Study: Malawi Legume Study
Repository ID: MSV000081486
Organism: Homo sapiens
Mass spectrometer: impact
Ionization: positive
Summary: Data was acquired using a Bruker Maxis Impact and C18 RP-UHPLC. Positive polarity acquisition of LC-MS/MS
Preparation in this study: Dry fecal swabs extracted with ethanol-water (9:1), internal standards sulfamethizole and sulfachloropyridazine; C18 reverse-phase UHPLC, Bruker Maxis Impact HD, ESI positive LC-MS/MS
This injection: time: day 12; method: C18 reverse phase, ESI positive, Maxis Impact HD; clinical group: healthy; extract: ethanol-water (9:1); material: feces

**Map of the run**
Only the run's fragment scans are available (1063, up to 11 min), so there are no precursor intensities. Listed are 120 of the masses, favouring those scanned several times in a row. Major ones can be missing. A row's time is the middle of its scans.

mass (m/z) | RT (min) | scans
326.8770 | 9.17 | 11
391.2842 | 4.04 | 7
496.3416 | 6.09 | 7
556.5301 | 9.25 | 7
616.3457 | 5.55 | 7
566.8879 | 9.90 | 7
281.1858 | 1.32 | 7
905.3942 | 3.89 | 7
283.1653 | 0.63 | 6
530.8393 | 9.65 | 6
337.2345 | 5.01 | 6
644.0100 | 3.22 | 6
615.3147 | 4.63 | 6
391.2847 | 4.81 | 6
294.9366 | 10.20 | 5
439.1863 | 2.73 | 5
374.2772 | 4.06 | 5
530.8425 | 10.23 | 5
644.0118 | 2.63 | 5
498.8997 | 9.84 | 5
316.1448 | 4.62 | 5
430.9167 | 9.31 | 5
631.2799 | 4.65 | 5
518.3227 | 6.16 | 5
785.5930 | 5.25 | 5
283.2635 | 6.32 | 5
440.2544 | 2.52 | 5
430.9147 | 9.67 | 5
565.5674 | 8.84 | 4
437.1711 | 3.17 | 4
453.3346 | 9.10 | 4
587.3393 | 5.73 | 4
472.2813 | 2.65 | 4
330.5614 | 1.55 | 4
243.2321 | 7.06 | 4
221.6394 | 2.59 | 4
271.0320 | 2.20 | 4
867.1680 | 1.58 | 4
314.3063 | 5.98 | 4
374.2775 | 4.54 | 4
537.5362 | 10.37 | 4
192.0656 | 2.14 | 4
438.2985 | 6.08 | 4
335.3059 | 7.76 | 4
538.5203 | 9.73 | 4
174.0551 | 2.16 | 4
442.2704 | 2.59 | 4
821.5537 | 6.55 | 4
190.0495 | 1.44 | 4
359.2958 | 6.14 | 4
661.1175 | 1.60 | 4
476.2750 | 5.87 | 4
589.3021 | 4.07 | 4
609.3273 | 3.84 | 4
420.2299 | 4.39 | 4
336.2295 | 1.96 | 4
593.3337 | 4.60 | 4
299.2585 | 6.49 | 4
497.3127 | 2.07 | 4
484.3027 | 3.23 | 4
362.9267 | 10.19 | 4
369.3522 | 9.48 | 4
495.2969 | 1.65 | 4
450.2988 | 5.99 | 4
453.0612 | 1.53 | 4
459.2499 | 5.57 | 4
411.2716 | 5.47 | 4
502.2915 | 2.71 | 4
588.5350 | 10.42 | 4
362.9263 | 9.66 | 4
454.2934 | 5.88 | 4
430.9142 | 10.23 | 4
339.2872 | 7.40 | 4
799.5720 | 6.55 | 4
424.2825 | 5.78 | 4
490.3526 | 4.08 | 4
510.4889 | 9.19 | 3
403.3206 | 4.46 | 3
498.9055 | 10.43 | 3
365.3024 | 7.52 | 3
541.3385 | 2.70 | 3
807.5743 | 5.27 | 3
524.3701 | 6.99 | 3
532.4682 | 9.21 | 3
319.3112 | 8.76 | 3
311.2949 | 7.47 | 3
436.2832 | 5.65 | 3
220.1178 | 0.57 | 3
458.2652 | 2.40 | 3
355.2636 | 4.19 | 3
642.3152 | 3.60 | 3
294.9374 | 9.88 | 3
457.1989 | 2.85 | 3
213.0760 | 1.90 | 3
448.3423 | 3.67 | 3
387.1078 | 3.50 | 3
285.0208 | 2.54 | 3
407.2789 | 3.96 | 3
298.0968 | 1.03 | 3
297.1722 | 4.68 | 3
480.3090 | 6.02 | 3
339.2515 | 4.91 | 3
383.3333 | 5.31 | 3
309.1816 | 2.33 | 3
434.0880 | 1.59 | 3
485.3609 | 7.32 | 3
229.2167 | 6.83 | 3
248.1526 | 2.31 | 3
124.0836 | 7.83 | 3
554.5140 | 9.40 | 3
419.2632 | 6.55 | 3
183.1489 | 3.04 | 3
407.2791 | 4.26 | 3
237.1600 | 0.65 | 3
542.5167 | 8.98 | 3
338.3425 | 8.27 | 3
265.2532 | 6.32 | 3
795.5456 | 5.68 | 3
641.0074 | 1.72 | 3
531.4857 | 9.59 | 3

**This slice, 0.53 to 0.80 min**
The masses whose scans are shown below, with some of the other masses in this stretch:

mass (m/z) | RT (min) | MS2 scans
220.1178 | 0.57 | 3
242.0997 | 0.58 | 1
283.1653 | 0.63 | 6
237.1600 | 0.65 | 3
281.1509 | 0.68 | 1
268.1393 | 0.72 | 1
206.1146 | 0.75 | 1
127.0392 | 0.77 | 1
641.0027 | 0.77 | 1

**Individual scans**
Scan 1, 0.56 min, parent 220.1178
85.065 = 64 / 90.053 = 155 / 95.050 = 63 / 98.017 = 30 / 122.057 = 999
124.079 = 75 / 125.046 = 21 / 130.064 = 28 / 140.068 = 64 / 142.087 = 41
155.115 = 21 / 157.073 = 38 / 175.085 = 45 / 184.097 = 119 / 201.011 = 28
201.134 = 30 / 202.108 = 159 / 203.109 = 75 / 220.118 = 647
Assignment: [M+H]+ of C9H17NO5; best candidate, uncertain: pantothenic acid, CC(C)(CO)C(O)C(=O)NCCC(=O)O. A better scan would help confirm this.
Peaks:
220.118 = C9H18NO5+ (precursor)
202.108 = C9H16NO4+
184.097 = C9H14NO3+
95.050 = C6H7O+
85.065 = C5H9O+
Possible structures for C9H17NO5 [M+H]+ (probability):
pantothenic acid, CC(C)(CO)C(O)C(=O)NCCC(=O)O, p=54%
other, p=46%

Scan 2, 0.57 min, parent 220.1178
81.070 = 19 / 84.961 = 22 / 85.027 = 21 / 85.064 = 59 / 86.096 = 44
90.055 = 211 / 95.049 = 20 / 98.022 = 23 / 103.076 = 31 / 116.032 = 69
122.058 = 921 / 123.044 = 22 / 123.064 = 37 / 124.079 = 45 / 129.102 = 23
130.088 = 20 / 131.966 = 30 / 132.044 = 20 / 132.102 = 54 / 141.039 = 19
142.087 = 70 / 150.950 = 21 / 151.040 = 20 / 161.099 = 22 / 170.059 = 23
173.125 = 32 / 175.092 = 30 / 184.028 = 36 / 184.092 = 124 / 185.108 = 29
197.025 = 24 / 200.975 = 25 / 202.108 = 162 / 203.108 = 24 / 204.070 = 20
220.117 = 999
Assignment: [M+H]+ of C9H17NO5; best candidate, uncertain: pantothenic acid, CC(C)(CO)C(O)C(=O)NCCC(=O)O. A better scan would help confirm this.
Peaks:
220.117 = C9H18NO5+ (precursor)
132.102 = C6H14NO2+
90.055 = C3H8NO2+
86.096 = C5H12N+
85.064 = C5H9O+
Possible structures for C9H17NO5 [M+H]+ (probability):
pantothenic acid, CC(C)(CO)C(O)C(=O)NCCC(=O)O, p=54%
other, p=46%

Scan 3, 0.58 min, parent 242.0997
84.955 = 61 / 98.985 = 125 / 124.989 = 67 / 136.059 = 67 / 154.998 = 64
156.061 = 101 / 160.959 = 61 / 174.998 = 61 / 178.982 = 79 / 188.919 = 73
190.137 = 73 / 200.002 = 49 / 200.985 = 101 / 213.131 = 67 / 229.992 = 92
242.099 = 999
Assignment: Comes out with scan 1, and the two masses fit one molecule, C9H17NO5, as [M+H]+ there and [M+Na]+ here. That would make the ion C9H17NNaO5+.

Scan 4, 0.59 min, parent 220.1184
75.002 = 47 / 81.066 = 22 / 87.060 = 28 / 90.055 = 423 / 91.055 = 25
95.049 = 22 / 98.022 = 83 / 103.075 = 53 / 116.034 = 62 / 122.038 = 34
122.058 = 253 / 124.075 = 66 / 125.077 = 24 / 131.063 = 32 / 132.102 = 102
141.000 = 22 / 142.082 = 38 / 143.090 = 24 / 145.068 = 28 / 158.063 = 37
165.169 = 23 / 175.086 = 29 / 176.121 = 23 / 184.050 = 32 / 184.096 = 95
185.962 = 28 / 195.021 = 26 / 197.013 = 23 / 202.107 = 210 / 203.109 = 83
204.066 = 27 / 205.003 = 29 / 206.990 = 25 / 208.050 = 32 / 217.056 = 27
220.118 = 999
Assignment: [M+H]+ of C9H17NO5; best candidate, uncertain: pantothenic acid, CC(C)(CO)C(O)C(=O)NCCC(=O)O. A better scan would help confirm this.
Peaks:
220.118 = C9H18NO5+ (precursor)
202.107 = C9H16NO4+
184.096 = C9H14NO3+
132.102 = C6H14NO2+
124.075 = C7H10NO+
116.034 = C4H6NO3+
103.075 = C5H11O2+
95.049 = C6H7O+
90.055 = C3H8NO2+
Possible structures for C9H17NO5 [M+H]+ (probability):
pantothenic acid, CC(C)(CO)C(O)C(=O)NCCC(=O)O, p=52%
other, p=48%

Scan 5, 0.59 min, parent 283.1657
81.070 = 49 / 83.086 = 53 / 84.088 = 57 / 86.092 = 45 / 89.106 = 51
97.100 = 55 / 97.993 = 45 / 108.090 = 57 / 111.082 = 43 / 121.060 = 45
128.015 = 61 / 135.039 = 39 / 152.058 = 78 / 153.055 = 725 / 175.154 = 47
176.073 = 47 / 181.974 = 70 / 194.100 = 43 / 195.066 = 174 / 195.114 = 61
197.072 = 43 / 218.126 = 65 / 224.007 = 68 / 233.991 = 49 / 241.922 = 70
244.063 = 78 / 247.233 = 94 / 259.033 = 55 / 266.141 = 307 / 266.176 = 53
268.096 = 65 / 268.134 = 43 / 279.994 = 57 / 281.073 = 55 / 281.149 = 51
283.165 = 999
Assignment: Best ion formula, uncertain: C14H23N2O4+.
Peaks:
283.165 = C14H23N2O4+ (precursor)
153.055 = C8H9O3+
152.058 = C7H8N2O2+•
135.039 = C3H7N2O4+
121.060 = C3H9N2O3+
89.106 = C4H13N2+
83.086 = C6H11+
81.070 = C6H9+

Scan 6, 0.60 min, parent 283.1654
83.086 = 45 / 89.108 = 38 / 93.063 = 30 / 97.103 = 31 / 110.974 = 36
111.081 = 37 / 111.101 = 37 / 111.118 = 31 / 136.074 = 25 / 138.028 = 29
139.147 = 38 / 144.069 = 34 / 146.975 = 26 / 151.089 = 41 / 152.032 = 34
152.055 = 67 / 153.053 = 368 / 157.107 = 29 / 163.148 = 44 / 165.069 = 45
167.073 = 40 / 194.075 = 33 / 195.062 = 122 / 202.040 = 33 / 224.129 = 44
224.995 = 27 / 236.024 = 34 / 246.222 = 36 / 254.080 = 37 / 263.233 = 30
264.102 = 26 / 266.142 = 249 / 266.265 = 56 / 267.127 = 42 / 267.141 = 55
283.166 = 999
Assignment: Best ion formula, uncertain: C14H23N2O4+. A better scan would help confirm this.

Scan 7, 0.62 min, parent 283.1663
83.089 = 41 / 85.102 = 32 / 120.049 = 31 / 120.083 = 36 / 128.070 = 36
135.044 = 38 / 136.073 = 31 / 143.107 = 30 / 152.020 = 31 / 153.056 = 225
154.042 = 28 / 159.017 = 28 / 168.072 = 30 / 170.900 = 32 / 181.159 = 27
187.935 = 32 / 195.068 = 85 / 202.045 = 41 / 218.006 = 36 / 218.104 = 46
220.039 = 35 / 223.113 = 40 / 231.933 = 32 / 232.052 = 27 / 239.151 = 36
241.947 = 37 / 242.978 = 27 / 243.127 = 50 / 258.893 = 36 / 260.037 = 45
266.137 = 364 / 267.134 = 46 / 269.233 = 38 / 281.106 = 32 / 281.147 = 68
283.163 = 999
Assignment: Best ion formula, uncertain: C14H23N2O4+. A better scan would help confirm this.

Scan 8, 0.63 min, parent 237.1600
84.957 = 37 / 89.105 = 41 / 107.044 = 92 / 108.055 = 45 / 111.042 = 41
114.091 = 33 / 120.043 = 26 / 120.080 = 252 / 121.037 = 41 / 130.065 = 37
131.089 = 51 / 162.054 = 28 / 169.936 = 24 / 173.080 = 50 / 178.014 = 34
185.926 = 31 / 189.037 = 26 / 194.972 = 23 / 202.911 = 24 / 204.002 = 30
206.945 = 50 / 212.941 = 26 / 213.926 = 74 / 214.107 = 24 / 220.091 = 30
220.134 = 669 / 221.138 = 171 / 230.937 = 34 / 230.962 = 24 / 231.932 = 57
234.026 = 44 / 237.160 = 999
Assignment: Best ion formula, uncertain: C13H21N2O2+.

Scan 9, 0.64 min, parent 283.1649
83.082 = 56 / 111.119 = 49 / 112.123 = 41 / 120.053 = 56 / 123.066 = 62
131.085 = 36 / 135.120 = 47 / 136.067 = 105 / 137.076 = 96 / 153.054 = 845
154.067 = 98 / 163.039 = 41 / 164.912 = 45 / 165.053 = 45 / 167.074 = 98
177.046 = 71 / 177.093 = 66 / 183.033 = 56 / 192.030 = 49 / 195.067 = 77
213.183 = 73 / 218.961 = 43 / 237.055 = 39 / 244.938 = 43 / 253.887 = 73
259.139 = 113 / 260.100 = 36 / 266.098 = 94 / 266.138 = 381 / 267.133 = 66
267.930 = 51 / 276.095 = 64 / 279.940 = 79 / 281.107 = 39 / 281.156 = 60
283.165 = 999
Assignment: Best ion formula, uncertain: C14H23N2O4+.
Peaks:
283.165 = C14H23N2O4+ (precursor)
267.133 = C13H19N2O4+
266.138 = C14H20NO4+
153.054 = C8H9O3+
131.085 = C10H11+
123.066 = C4H11O4+

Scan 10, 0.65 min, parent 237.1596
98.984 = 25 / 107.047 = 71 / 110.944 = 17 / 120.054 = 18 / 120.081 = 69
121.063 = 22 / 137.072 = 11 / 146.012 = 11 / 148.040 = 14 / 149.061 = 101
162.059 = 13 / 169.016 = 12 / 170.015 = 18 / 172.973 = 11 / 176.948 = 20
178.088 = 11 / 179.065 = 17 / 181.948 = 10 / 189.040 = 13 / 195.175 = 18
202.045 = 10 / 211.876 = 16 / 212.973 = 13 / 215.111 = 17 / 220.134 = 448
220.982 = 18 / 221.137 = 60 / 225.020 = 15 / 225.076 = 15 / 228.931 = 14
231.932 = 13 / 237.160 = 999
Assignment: The ion is C13H21N2O2+. A better scan would help confirm this.

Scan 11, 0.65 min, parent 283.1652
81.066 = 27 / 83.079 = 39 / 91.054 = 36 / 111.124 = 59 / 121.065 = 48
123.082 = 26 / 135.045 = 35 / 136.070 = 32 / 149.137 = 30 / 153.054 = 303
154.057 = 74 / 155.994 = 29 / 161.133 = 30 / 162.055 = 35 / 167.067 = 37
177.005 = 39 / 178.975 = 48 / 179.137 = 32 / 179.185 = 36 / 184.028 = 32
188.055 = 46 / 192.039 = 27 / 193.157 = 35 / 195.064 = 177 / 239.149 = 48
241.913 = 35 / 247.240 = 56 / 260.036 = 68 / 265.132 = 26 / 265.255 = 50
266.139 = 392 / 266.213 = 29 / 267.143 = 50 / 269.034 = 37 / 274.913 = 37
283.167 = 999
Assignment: Small ions: 153.054 C8H9O3+, 121.065 C8H9O+, 91.054 C7H7+. No confident formula. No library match.

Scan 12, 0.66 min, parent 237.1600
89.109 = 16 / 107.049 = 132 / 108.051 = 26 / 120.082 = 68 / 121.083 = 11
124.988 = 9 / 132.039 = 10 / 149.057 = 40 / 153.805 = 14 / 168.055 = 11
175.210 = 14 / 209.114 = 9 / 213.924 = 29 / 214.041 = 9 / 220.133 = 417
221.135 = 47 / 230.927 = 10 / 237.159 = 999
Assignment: The ion is C13H21N2O2+. A better scan would help confirm this.
Peaks:
237.159 = C13H21N2O2+ (precursor)
220.133 = C13H18NO2+
107.049 = C7H7O+

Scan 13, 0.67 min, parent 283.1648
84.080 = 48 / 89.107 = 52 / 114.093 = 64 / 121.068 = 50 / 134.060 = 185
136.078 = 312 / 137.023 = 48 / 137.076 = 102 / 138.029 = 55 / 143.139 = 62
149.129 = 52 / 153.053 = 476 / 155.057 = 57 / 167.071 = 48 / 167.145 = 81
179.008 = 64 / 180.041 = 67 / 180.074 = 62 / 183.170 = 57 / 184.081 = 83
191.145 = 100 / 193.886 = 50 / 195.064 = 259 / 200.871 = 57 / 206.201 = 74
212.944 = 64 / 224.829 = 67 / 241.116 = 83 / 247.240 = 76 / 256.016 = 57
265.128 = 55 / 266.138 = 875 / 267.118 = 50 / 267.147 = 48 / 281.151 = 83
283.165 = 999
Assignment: Likely formula C14H22N2O4 ([M+H]+, ion C14H23N2O4+). A better scan would help confirm this.
Peaks:
283.165 = C14H23N2O4+ (precursor)
266.138 = C14H20NO4+
195.064 = C10H11O4+
167.071 = C9H11O3+
153.053 = C8H9O3+
149.129 = C6H17N2O2+
137.023 = C7H5O3+
134.060 = C8H8NO+
89.107 = C4H13N2+
84.080 = C5H10N+

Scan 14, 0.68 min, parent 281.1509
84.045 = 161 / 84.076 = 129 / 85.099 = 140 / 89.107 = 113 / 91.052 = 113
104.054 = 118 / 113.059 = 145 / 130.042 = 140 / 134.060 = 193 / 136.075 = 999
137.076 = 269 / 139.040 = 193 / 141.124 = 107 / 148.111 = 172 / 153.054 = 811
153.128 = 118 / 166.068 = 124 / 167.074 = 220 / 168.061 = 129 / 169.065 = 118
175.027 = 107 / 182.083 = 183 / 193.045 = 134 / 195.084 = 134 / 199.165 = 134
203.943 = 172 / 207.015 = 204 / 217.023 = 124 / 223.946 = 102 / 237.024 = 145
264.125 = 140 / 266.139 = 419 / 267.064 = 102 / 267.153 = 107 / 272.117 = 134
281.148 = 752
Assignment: Best ion formula, uncertain: C14H21N2O4+. A better scan would help confirm this.

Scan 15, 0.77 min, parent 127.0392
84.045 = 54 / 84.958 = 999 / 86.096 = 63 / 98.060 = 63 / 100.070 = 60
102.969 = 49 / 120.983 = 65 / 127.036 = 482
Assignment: Best ion formula, uncertain: C6H7O3+. Much of the strong signal is not assigned to this ion.

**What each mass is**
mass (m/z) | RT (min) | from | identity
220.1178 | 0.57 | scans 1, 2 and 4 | tentatively pantothenic acid, C9H17NO5 [M+H]+
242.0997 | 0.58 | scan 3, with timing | probably [M+Na]+ of the molecule that gives 220.1178 (tentatively pantothenic acid)
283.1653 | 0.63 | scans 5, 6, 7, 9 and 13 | probably C14H22N2O4 [M+H]+
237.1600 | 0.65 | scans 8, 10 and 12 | tentatively C13H21N2O2+
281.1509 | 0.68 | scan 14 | tentatively C14H21N2O4+
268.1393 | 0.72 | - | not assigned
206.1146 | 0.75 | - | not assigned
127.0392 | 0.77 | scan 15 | tentatively C6H7O3+ (the spectrum may be mixed)
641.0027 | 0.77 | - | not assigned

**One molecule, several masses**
- At 0.57 min, 2 masses probably come from one molecule, tentatively pantothenic acid (C9H17NO5): 220.1178 [M+H]+ and 242.0997 [M+Na]+.